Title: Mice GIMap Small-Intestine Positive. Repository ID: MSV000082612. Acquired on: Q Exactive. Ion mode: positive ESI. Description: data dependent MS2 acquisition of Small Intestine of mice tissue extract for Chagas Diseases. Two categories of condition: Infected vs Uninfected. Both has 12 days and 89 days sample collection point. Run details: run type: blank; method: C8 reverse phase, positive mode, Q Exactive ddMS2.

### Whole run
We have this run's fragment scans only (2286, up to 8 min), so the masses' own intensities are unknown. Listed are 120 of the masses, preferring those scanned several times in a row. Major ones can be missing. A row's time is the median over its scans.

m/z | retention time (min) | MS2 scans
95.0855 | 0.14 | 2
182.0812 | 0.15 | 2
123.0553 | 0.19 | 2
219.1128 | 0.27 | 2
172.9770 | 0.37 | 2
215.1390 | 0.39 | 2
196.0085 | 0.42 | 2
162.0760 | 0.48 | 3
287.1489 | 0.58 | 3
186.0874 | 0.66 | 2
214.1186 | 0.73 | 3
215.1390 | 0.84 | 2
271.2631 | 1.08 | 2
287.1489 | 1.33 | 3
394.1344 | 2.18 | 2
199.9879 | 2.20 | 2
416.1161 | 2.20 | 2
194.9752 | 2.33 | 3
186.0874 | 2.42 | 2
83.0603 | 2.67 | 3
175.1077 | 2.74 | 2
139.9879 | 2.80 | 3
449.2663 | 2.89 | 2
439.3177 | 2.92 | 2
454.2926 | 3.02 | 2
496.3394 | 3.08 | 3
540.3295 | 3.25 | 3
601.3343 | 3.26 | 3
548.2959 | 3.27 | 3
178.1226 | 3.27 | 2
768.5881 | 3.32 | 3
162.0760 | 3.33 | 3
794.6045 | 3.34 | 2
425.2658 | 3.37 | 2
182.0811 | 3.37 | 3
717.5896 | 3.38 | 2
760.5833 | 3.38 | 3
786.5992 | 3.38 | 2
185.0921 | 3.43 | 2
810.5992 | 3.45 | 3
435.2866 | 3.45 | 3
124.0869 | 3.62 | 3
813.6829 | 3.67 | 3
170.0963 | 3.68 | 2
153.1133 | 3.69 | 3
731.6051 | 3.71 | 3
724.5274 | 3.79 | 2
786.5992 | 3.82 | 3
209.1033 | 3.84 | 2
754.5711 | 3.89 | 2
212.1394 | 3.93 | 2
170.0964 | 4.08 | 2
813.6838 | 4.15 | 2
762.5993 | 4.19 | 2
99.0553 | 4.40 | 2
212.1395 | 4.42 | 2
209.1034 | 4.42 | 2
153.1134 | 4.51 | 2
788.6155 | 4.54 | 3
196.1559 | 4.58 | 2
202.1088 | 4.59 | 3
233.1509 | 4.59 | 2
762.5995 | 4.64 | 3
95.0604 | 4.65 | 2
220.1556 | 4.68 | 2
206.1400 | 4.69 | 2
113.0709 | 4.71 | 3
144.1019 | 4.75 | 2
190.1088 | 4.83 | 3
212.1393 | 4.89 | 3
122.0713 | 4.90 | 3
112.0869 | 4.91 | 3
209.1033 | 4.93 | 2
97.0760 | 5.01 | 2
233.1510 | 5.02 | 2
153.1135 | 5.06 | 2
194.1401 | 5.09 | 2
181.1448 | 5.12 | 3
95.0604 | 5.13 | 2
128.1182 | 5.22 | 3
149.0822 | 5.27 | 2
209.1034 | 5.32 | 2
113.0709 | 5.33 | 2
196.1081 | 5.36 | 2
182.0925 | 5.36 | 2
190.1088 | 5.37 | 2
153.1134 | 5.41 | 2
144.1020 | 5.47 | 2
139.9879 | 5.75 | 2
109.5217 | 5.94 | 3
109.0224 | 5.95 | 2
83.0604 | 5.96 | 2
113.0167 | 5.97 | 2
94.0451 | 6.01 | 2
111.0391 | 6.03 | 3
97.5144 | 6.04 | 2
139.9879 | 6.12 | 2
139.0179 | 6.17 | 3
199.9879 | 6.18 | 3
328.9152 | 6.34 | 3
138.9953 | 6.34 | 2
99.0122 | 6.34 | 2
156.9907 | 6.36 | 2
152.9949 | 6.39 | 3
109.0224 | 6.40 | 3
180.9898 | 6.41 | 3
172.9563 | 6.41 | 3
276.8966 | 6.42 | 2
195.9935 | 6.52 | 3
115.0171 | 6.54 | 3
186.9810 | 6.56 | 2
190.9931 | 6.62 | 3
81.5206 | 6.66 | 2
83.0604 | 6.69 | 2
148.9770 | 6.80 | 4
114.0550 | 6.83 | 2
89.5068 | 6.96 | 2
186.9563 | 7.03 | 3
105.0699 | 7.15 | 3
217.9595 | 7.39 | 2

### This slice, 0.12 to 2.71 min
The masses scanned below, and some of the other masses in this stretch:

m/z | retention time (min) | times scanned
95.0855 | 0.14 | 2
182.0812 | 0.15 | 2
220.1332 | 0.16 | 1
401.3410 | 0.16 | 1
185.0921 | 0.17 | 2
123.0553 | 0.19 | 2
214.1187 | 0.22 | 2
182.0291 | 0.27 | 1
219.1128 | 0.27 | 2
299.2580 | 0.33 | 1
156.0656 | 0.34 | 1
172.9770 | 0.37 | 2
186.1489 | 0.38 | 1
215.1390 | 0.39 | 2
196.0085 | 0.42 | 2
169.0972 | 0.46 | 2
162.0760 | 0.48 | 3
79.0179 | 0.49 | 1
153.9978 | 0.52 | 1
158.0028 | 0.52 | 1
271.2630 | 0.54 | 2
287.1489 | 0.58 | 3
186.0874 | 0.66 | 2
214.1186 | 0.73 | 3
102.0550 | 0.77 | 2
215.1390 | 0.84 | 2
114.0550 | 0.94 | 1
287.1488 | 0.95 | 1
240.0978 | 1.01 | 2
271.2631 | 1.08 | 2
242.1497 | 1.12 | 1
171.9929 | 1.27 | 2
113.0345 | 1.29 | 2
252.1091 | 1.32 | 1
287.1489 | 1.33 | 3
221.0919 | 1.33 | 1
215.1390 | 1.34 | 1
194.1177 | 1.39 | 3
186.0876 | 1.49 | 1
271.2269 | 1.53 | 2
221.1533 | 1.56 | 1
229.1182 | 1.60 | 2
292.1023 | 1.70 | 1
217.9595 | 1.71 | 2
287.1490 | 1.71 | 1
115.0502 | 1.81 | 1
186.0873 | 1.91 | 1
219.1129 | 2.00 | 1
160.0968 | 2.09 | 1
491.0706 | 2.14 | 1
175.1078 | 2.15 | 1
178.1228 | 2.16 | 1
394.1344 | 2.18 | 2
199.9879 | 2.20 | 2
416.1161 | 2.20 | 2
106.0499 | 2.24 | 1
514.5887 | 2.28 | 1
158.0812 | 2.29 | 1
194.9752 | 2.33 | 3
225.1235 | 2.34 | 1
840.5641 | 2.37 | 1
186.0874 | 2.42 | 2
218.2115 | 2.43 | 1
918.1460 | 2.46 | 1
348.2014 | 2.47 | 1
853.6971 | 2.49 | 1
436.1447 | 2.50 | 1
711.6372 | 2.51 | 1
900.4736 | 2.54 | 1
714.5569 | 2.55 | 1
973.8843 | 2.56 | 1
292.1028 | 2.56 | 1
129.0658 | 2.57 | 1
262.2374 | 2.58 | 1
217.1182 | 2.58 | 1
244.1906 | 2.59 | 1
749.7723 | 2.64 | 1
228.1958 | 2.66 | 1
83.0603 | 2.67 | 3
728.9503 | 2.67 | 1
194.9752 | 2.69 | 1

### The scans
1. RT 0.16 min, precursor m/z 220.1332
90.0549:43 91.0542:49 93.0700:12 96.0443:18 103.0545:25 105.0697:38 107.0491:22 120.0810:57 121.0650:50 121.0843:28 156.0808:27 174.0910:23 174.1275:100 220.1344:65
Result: Ion C13H18NO2+, likely [M+H]+ of C13H17NO2; structure open.
Structure candidates for C13H17NO2 [M+H]+, most likely first: Dihydrosecurinine, O=C1CC2=CCC3CC2(O1)C1CCCCN31 (0.07); alminoprofen, C=C(C)CNc1ccc(C(C)C(=O)O)cc1 (0.07); not listed (0.86)
Peak formulas, by exact mass: 220.1344 precursor; 174.1275 C12H16N+ (loss of CH2O2); 174.0910 C11H12NO+ (loss of C2H6O); 156.0808 C11H10N+; 121.0650 C8H9O+ (loss of C5H9NO); 120.0810 C8H10N+; 107.0491 C7H7O+; 105.0697 C8H9+; 103.0545 C8H7+; 96.0443 C5H6NO+; 93.0700 C7H9+; 91.0542 C7H7+; 90.0549 C3H8NO2+

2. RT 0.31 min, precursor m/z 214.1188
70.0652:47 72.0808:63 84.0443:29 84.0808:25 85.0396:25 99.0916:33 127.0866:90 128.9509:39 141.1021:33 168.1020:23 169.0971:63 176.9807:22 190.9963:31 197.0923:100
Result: The ion is C9H16N3O3+.
Peak formulas, by exact mass: 197.0923 C9H13N2O3+ (loss of NH3); 169.0971 C8H13N2O2+ (loss of CH3NO); 141.1021 C7H13N2O+ (loss of C2H3NO2); 127.0866 C6H11N2O+ (loss of C3H5NO2); 99.0916 C5H11N2+; 85.0396 C3H5N2O+; 84.0808 C5H10N+; 84.0443 C4H6NO+; 72.0808 C4H10N+; 70.0652 C4H8N+

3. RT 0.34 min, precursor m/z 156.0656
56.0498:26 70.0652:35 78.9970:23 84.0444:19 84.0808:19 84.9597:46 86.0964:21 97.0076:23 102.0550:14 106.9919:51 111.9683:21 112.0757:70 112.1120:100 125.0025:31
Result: Ion formula probably C7H10NO3+. This ion alone may not settle the call. Some main peaks are unassigned, so the spectrum may be mixed.

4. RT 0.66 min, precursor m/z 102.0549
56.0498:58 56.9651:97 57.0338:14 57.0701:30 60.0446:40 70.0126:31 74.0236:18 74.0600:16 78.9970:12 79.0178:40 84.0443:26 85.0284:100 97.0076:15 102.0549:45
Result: Ion C4H8NO2+, likely [M+H]+ of C4H7NO2; structure open.
Peak formulas, by exact mass: 102.0549 precursor; 85.0284 C4H5O2+ (loss of NH3); 84.0443 C4H6NO+ (loss of H2O); 74.0600 C3H8NO+ (loss of CO); 74.0236 C2H4NO2+ (loss of C2H4); 60.0446 C2H6NO+ (loss of C2H2O); 57.0338 C3H5O+ (loss of CH3NO); 56.0498 C3H6N+ (loss of CH2O2)

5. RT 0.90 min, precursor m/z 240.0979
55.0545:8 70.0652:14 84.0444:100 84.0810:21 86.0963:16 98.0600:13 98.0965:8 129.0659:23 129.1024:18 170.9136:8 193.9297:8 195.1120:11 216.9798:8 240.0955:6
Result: Ion formula probably C10H14N3O4+.
Structure candidates for C10H13N3O4 [M+H]+, most likely first: N-(2,6-dioxopiperidin-3-yl)-5-oxopyrrolidine-2-carboxamide, O=C1CCC(NC(=O)C2CCC(=O)N2)C(=O)N1 (0.29); not listed (0.71)
Peak formulas, by exact mass: 240.0955 precursor; 129.0659 C5H9N2O2+; 98.0965 C6H12N+; 98.0600 C5H8NO+; 84.0810 C5H10N+; 84.0444 C4H6NO+; 70.0652 C4H8N+; 55.0545 C4H7+

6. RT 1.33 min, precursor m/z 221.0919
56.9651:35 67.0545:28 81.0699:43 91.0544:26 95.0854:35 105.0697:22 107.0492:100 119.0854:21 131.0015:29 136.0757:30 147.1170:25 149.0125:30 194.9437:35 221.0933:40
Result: Tentatively O=C1CNC(=O)C(Cc2ccc(O)cc2)N1 or a related isomer (C11H12N2O3, [M+H]+).
Peak formulas, by exact mass: 221.0933 precursor; 136.0757 C8H10NO+ (loss of C3H3NO2); 119.0854 C9H11+; 107.0492 C7H7O+; 105.0697 C8H9+; 95.0854 C7H11+; 91.0544 C7H7+; 81.0699 C6H9+; 67.0545 C5H7+

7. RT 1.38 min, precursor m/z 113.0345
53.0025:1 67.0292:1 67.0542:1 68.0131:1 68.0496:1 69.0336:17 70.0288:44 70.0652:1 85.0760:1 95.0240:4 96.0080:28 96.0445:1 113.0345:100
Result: Tentatively Uracil, O=c1cc[nH]c(=O)[nH]1 or a related isomer (C4H4N2O2, [M+H]+). Class: Diazines.
Structure candidates for C4H4N2O2 [M+H]+, most likely first: Uracil, O=c1cc[nH]c(=O)[nH]1 (0.40); not listed (0.60)
Peak formulas, by exact mass: 113.0345 precursor; 96.0080 C4H2NO2+ (loss of NH3); 95.0240 C4H3N2O+ (loss of H2O); 70.0288 C3H4NO+ (loss of HNCO)

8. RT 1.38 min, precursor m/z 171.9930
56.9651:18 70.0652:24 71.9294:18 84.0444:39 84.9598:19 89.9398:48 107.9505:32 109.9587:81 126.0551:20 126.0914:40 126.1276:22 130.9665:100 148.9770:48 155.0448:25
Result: Reads as iron adduct ion (FeC4H8N2O2+). A better scan would help confirm this.

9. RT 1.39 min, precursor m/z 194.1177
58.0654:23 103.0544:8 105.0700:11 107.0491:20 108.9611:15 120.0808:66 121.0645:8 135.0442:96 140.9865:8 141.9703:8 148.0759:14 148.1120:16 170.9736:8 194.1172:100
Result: Ion C11H16NO2+, likely [M+H]+ of C11H15NO2; structure open.
Peak formulas, by exact mass: 194.1172 precursor; 148.1120 C10H14N+ (loss of CH2O2); 148.0759 C9H10NO+ (loss of C2H6O); 135.0442 C8H7O2+ (loss of C3H9N); 121.0645 C8H9O+ (loss of C3H7NO); 120.0808 C8H10N+ (loss of C3H6O2); 107.0491 C7H7O+ (loss of C4H9NO); 105.0700 C8H9+ (loss of C3H7NO2); 103.0544 C8H7+ (loss of C3H9NO2); 58.0654 C3H8N+

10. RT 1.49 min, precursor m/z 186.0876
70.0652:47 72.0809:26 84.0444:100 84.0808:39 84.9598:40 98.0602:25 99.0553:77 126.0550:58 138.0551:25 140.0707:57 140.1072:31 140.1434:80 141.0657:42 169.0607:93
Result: Ion formula probably C7H12N3O3+.
Peak formulas, by exact mass: 169.0607 C7H9N2O3+ (loss of NH3); 141.0657 C6H9N2O2+ (loss of CH3NO); 126.0550 C6H8NO2+ (loss of CH4N2O); 99.0553 C4H7N2O+ (loss of C3H5NO2); 98.0602 C5H8NO+ (loss of C2H4N2O2); 84.0808 C5H10N+; 84.0444 C4H6NO+; 72.0809 C4H10N+; 70.0652 C4H8N+

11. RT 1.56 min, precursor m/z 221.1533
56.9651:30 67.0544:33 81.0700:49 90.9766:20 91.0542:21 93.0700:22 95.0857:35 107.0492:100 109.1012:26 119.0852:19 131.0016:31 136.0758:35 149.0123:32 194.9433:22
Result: Ion formula probably C14H21O2+. The call may need more than this one scan.
Peak formulas, by exact mass: 119.0852 C9H11+; 109.1012 C8H13+; 107.0492 C7H7O+; 95.0857 C7H11+; 93.0700 C7H9+; 91.0542 C7H7+; 81.0700 C6H9+; 67.0544 C5H7+

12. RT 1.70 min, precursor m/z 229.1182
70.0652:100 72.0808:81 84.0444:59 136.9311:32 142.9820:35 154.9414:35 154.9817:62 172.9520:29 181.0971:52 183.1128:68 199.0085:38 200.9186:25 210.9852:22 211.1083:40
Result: Ion C10H17N2O4+, likely [M+H]+ of C10H16N2O4; structure open. Class: Carboxylic acids and derivatives.
Structure candidates for C10H16N2O4 [M+H]+, most likely first: Pyroglutamylvaline, CC(C)C(NC(=O)C1CCC(=O)N1)C(=O)O (0.42); not listed (0.58)
Peak formulas, by exact mass: 211.1083 C10H15N2O3+ (loss of H2O); 183.1128 C9H15N2O2+ (loss of CH2O2); 181.0971 C9H13N2O2+ (loss of CH4O2); 84.0444 C4H6NO+; 72.0808 C4H10N+; 70.0652 C4H8N+

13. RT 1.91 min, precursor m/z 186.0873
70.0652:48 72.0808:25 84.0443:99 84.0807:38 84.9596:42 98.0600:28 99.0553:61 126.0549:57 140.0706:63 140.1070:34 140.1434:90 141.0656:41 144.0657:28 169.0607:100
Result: Ion formula probably C7H12N3O3+.
Peak formulas, by exact mass: 169.0607 C7H9N2O3+ (loss of NH3); 144.0657 C6H10NO3+ (loss of CH2N2); 141.0656 C6H9N2O2+ (loss of CH3NO); 126.0549 C6H8NO2+ (loss of CH4N2O); 99.0553 C4H7N2O+ (loss of C3H5NO2); 98.0600 C5H8NO+ (loss of C2H4N2O2); 84.0807 C5H10N+; 84.0443 C4H6NO+; 72.0808 C4H10N+; 70.0652 C4H8N+

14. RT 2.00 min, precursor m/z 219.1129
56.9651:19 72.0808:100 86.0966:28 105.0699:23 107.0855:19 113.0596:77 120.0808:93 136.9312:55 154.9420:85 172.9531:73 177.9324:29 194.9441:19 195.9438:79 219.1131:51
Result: Ion formula probably C12H15N2O2+.

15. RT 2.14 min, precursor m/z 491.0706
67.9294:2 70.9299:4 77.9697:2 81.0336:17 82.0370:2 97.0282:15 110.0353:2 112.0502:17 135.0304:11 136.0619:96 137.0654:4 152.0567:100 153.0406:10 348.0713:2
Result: Fragments with one fitting formula: 136.0619 C5H6N5+, 135.0304 C5H3N4O+, 112.0502 C4H6N3O+, 97.0282 C5H5O2+, 81.0336 C5H5O+. No confident formula. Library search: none.

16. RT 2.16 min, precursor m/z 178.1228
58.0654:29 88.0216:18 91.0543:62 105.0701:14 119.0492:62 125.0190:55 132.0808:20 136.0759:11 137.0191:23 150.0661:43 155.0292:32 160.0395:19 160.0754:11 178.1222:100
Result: Ion C11H16NO+, likely [M+H]+ of C11H15NO; structure open.

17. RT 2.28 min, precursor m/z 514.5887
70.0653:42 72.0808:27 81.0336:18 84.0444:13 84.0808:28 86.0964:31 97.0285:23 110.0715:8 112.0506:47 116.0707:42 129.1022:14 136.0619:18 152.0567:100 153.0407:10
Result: Fragments with one fitting formula: 136.0619 C5H6N5+, 129.1022 C6H13N2O+, 116.0707 C5H10NO2+, 112.0506 C4H6N3O+, 110.0715 C5H8N3+, 97.0285 C5H5O2+, 86.0964 C5H12N+, 84.0808 C5H10N+, 84.0444 C4H6NO+, 81.0336 C5H5O+, 72.0808 C4H10N+, 70.0653 C4H8N+. No confident formula. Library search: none.

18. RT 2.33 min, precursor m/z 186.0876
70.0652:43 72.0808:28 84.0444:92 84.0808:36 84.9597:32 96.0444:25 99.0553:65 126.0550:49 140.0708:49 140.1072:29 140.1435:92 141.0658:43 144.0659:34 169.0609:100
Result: Ion formula probably C7H12N3O3+.
Peak formulas, by exact mass: 169.0609 C7H9N2O3+ (loss of NH3); 144.0659 C6H10NO3+ (loss of CH2N2); 141.0658 C6H9N2O2+ (loss of CH3NO); 126.0550 C6H8NO2+ (loss of CH4N2O); 99.0553 C4H7N2O+ (loss of C3H5NO2); 96.0444 C5H6NO+ (loss of C2H6N2O2); 84.0808 C5H10N+; 84.0444 C4H6NO+; 72.0808 C4H10N+; 70.0652 C4H8N+

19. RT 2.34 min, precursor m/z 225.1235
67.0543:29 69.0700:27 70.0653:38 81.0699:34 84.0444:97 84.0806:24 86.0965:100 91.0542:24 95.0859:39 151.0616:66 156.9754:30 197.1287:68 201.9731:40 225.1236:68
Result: Ion formula probably C11H17N2O3+.
Peak formulas, by exact mass: 225.1236 precursor; 197.1287 C10H17N2O2+ (loss of CO); 95.0859 C7H11+; 91.0542 C7H7+; 86.0965 C5H12N+; 84.0806 C5H10N+; 84.0444 C4H6NO+; 81.0699 C6H9+; 70.0653 C4H8N+; 69.0700 C5H9+; 67.0543 C5H7+

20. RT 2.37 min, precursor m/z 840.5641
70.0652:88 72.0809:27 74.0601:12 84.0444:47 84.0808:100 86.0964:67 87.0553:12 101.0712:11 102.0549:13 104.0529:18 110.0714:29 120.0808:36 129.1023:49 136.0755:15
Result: Fragments with one fitting formula: 136.0755 C8H10NO+, 129.1023 C6H13N2O+, 120.0808 C8H10N+, 110.0714 C5H8N3+, 102.0549 C4H8NO2+, 101.0712 C4H9N2O+, 87.0553 C3H7N2O+, 86.0964 C5H12N+, 84.0808 C5H10N+, 84.0444 C4H6NO+, 74.0601 C3H8NO+, 72.0809 C4H10N+, 70.0652 C4H8N+. No confident formula. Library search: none.

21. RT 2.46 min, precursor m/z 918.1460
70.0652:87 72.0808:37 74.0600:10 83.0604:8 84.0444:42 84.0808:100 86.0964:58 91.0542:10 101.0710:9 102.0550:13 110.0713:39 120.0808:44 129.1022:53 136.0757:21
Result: Fragments with one fitting formula: 136.0757 C8H10NO+, 129.1022 C6H13N2O+, 120.0808 C8H10N+, 110.0713 C5H8N3+, 102.0550 C4H8NO2+, 101.0710 C4H9N2O+, 91.0542 C7H7+, 86.0964 C5H12N+, 84.0808 C5H10N+, 84.0444 C4H6NO+, 83.0604 C4H7N2+, 74.0600 C3H8NO+, 72.0808 C4H10N+, 70.0652 C4H8N+. No confident formula. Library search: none.

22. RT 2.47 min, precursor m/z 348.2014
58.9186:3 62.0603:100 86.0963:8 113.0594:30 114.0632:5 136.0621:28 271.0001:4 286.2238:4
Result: Ion formula probably C16H30NO7+.
Peak formulas, by exact mass: 113.0594 C6H9O2+

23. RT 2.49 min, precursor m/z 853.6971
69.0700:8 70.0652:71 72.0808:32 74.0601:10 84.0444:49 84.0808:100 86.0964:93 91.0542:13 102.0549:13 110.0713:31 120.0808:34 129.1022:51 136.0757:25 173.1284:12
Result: Fragments with one fitting formula: 173.1284 C8H17N2O2+, 136.0757 C8H10NO+, 129.1022 C6H13N2O+, 120.0808 C8H10N+, 110.0713 C5H8N3+, 102.0549 C4H8NO2+, 91.0542 C7H7+, 86.0964 C5H12N+, 84.0808 C5H10N+, 84.0444 C4H6NO+, 74.0601 C3H8NO+, 72.0808 C4H10N+, 70.0652 C4H8N+, 69.0700 C5H9+. No confident formula. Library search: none.

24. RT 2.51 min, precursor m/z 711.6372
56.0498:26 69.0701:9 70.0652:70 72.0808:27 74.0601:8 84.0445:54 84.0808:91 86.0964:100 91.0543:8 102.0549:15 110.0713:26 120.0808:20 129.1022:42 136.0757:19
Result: Fragments with one fitting formula: 136.0757 C8H10NO+, 129.1022 C6H13N2O+, 120.0808 C8H10N+, 110.0713 C5H8N3+, 102.0549 C4H8NO2+, 91.0543 C7H7+, 86.0964 C5H12N+, 84.0808 C5H10N+, 84.0445 C4H6NO+, 74.0601 C3H8NO+, 72.0808 C4H10N+, 70.0652 C4H8N+, 69.0701 C5H9+, 56.0498 C3H6N+. Candidate ion formulas, none certain: C46H83N2O3+ 0.11. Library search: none.

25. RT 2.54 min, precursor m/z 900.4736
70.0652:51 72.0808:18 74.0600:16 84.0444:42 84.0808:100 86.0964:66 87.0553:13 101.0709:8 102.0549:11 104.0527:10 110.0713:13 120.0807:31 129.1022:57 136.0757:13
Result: Fragments with one fitting formula: 136.0757 C8H10NO+, 129.1022 C6H13N2O+, 120.0807 C8H10N+, 110.0713 C5H8N3+, 102.0549 C4H8NO2+, 101.0709 C4H9N2O+, 87.0553 C3H7N2O+, 86.0964 C5H12N+, 84.0808 C5H10N+, 84.0444 C4H6NO+, 74.0600 C3H8NO+, 72.0808 C4H10N+, 70.0652 C4H8N+. No confident formula. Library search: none.

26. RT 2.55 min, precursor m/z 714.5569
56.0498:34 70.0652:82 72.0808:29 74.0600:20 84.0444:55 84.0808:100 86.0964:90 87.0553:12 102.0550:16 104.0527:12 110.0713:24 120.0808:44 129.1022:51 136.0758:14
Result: Fragments with one fitting formula: 136.0758 C8H10NO+, 129.1022 C6H13N2O+, 120.0808 C8H10N+, 110.0713 C5H8N3+, 102.0550 C4H8NO2+, 87.0553 C3H7N2O+, 86.0964 C5H12N+, 84.0808 C5H10N+, 84.0444 C4H6NO+, 74.0600 C3H8NO+, 72.0808 C4H10N+, 70.0652 C4H8N+, 56.0498 C3H6N+. No confident formula. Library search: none.

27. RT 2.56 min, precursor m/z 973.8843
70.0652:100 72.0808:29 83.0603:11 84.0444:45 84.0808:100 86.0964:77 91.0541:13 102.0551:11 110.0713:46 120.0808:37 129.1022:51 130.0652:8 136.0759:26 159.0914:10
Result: Fragments with one fitting formula: 159.0914 C10H11N2+, 136.0759 C8H10NO+, 130.0652 C9H8N+, 129.1022 C6H13N2O+, 120.0808 C8H10N+, 110.0713 C5H8N3+, 102.0551 C4H8NO2+, 91.0541 C7H7+, 86.0964 C5H12N+, 84.0808 C5H10N+, 84.0444 C4H6NO+, 83.0603 C4H7N2+, 72.0808 C4H10N+, 70.0652 C4H8N+. No confident formula. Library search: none.

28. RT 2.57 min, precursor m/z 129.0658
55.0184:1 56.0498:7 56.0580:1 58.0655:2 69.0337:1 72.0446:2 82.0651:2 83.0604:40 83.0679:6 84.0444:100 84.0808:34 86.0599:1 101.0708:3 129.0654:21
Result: [M+H-H2O]+ of C5H10N2O3; probably Glutamine, NC(=O)CCC(N)C(=O)O or a near isomer. Class: Carboxylic acids and derivatives.
Structure candidates for C5H10N2O3 [M+H-H2O]+, most likely first: Glutamine, NC(=O)CCC(N)C(=O)O (0.45); not listed (0.55)
Peak formulas, by exact mass: 129.0654 precursor; 84.0444 C4H6NO+ (loss of CH3NO); 83.0604 C4H7N2+ (loss of CH2O2); 56.0498 C3H6N+ (loss of C2H3NO2)

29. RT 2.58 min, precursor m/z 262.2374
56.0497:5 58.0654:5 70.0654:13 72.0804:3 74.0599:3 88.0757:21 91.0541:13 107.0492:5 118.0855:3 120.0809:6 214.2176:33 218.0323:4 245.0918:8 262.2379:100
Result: Ion formula probably C14H32NO3+.
Peak formulas, by exact mass: 262.2379 precursor; 118.0855 C5H12NO2+; 91.0541 C7H7+; 88.0757 C4H10NO+; 74.0599 C3H8NO+; 72.0804 C4H10N+; 70.0654 C4H8N+; 58.0654 C3H8N+; 56.0497 C3H6N+

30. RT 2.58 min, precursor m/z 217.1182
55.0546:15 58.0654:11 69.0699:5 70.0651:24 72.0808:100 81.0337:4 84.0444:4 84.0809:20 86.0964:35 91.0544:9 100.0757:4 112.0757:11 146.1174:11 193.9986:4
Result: The ion is C9H17N2O4+.
Peak formulas, by exact mass: 146.1174 C7H16NO2+ (loss of C2HNO2); 112.0757 C6H10NO+; 100.0757 C5H10NO+; 91.0544 C7H7+; 86.0964 C5H12N+; 84.0809 C5H10N+; 84.0444 C4H6NO+; 81.0337 C5H5O+; 72.0808 C4H10N+; 70.0651 C4H8N+; 69.0699 C5H9+; 58.0654 C3H8N+; 55.0546 C4H7+

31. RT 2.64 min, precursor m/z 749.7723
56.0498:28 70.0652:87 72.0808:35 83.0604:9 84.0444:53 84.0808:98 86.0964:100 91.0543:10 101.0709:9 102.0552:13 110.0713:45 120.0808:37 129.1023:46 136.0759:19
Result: Fragments with one fitting formula: 136.0759 C8H10NO+, 129.1023 C6H13N2O+, 120.0808 C8H10N+, 110.0713 C5H8N3+, 102.0552 C4H8NO2+, 101.0709 C4H9N2O+, 91.0543 C7H7+, 86.0964 C5H12N+, 84.0808 C5H10N+, 84.0444 C4H6NO+, 83.0604 C4H7N2+, 72.0808 C4H10N+, 70.0652 C4H8N+, 56.0498 C3H6N+. No confident formula. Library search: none.

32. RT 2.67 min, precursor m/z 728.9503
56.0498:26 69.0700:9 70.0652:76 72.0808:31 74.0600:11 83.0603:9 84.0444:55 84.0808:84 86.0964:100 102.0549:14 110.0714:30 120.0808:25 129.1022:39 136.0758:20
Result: Fragments with one fitting formula: 136.0758 C8H10NO+, 129.1022 C6H13N2O+, 120.0808 C8H10N+, 110.0714 C5H8N3+, 102.0549 C4H8NO2+, 86.0964 C5H12N+, 84.0808 C5H10N+, 84.0444 C4H6NO+, 83.0603 C4H7N2+, 74.0600 C3H8NO+, 72.0808 C4H10N+, 70.0652 C4H8N+, 69.0700 C5H9+, 56.0498 C3H6N+. No confident formula. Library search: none.

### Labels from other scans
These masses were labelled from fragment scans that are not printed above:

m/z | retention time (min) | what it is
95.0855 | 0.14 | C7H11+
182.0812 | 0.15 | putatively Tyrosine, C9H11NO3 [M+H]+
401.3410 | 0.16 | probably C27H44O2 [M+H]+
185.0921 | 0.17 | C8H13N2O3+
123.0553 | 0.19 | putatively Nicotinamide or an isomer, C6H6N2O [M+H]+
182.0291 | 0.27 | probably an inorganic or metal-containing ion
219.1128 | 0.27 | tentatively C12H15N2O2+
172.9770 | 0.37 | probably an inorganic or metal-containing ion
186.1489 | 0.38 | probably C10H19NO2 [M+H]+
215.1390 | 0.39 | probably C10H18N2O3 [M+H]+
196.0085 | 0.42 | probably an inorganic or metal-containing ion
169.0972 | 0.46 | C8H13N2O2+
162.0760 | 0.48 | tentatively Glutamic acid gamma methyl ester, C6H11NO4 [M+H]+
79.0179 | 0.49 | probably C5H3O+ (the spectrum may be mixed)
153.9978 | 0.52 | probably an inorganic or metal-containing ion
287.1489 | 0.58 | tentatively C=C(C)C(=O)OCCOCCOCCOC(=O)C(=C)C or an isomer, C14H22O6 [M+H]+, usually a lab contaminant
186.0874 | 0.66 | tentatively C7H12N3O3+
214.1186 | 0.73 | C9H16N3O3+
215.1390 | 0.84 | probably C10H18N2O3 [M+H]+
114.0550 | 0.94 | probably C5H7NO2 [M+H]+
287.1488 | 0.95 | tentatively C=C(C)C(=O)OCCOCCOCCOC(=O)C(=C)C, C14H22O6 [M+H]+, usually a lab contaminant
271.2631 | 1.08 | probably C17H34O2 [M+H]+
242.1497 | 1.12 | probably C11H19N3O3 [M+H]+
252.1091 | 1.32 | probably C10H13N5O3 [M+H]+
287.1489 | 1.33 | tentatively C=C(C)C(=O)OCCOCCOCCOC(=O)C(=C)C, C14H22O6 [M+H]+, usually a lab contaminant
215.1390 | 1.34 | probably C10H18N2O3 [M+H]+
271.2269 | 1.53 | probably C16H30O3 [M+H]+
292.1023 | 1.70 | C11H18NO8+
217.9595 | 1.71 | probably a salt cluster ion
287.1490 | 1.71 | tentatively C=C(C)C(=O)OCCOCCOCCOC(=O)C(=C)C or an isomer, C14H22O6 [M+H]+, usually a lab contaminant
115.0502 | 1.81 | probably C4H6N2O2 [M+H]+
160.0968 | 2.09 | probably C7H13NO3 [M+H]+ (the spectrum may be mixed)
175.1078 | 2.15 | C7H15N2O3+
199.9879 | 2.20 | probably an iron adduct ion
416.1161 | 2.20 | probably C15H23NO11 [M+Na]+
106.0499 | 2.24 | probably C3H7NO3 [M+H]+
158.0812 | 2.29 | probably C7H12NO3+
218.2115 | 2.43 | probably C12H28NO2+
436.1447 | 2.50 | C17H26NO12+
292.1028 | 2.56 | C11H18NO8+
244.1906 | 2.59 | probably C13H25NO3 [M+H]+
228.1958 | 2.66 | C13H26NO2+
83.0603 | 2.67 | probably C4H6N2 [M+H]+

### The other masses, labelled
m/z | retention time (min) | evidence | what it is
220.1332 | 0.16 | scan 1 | probably C13H17NO2 [M+H]+
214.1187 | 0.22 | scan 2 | C9H16N3O3+
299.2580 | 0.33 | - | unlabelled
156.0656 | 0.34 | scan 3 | tentatively C7H10NO3+ (the spectrum may be mixed)
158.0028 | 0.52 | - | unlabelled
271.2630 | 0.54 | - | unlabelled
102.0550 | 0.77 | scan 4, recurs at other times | probably C4H7NO2 [M+H]+ (perhaps background, or a peak's tail)
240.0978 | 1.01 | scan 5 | tentatively C10H14N3O4+
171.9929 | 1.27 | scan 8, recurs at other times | probably an iron adduct ion (perhaps background, or a peak's tail)
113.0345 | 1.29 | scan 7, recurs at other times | tentatively Uracil or an isomer, C4H4N2O2 [M+H]+ (perhaps background, or a peak's tail)
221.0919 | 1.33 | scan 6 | tentatively O=C1CNC(=O)C(Cc2ccc(O)cc2)N1 or an isomer, C11H12N2O3 [M+H]+
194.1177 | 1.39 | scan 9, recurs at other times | probably C11H15NO2 [M+H]+ (perhaps background, or a peak's tail)
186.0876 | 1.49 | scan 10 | tentatively C7H12N3O3+
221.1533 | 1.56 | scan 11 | tentatively C14H21O2+
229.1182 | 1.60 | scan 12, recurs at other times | probably C10H16N2O4 [M+H]+ (perhaps background, or a peak's tail)
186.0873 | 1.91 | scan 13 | tentatively C7H12N3O3+
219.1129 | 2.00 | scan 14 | tentatively C12H15N2O2+
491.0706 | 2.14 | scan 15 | unlabelled
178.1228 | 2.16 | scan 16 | probably C11H15NO [M+H]+
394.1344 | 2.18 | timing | probably [M+H]+ of the molecule that gives 416.1161 (C15H23NO11)
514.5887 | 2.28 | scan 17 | unlabelled
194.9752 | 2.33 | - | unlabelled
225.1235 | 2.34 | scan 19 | tentatively C11H17N2O3+
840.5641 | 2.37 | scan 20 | unlabelled
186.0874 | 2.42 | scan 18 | tentatively C7H12N3O3+
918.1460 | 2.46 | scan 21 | unlabelled
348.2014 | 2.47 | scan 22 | tentatively C16H30NO7+
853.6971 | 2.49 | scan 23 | unlabelled
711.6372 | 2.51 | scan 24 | unlabelled
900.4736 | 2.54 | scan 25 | unlabelled
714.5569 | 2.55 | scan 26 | unlabelled
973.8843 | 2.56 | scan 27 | unlabelled
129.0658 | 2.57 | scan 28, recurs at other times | likely Glutamine or an isomer, C5H10N2O3 [M+H-H2O]+ (perhaps background, or a peak's tail)
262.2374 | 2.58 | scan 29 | tentatively C14H32NO3+
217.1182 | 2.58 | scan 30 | C9H17N2O4+
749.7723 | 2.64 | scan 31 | unlabelled
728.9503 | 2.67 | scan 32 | unlabelled
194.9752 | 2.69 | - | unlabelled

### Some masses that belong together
- At 2.20 min, 2 masses probably come from one molecule, C15H23NO11: 416.1161 [M+Na]+ and 394.1344 [M+H]+.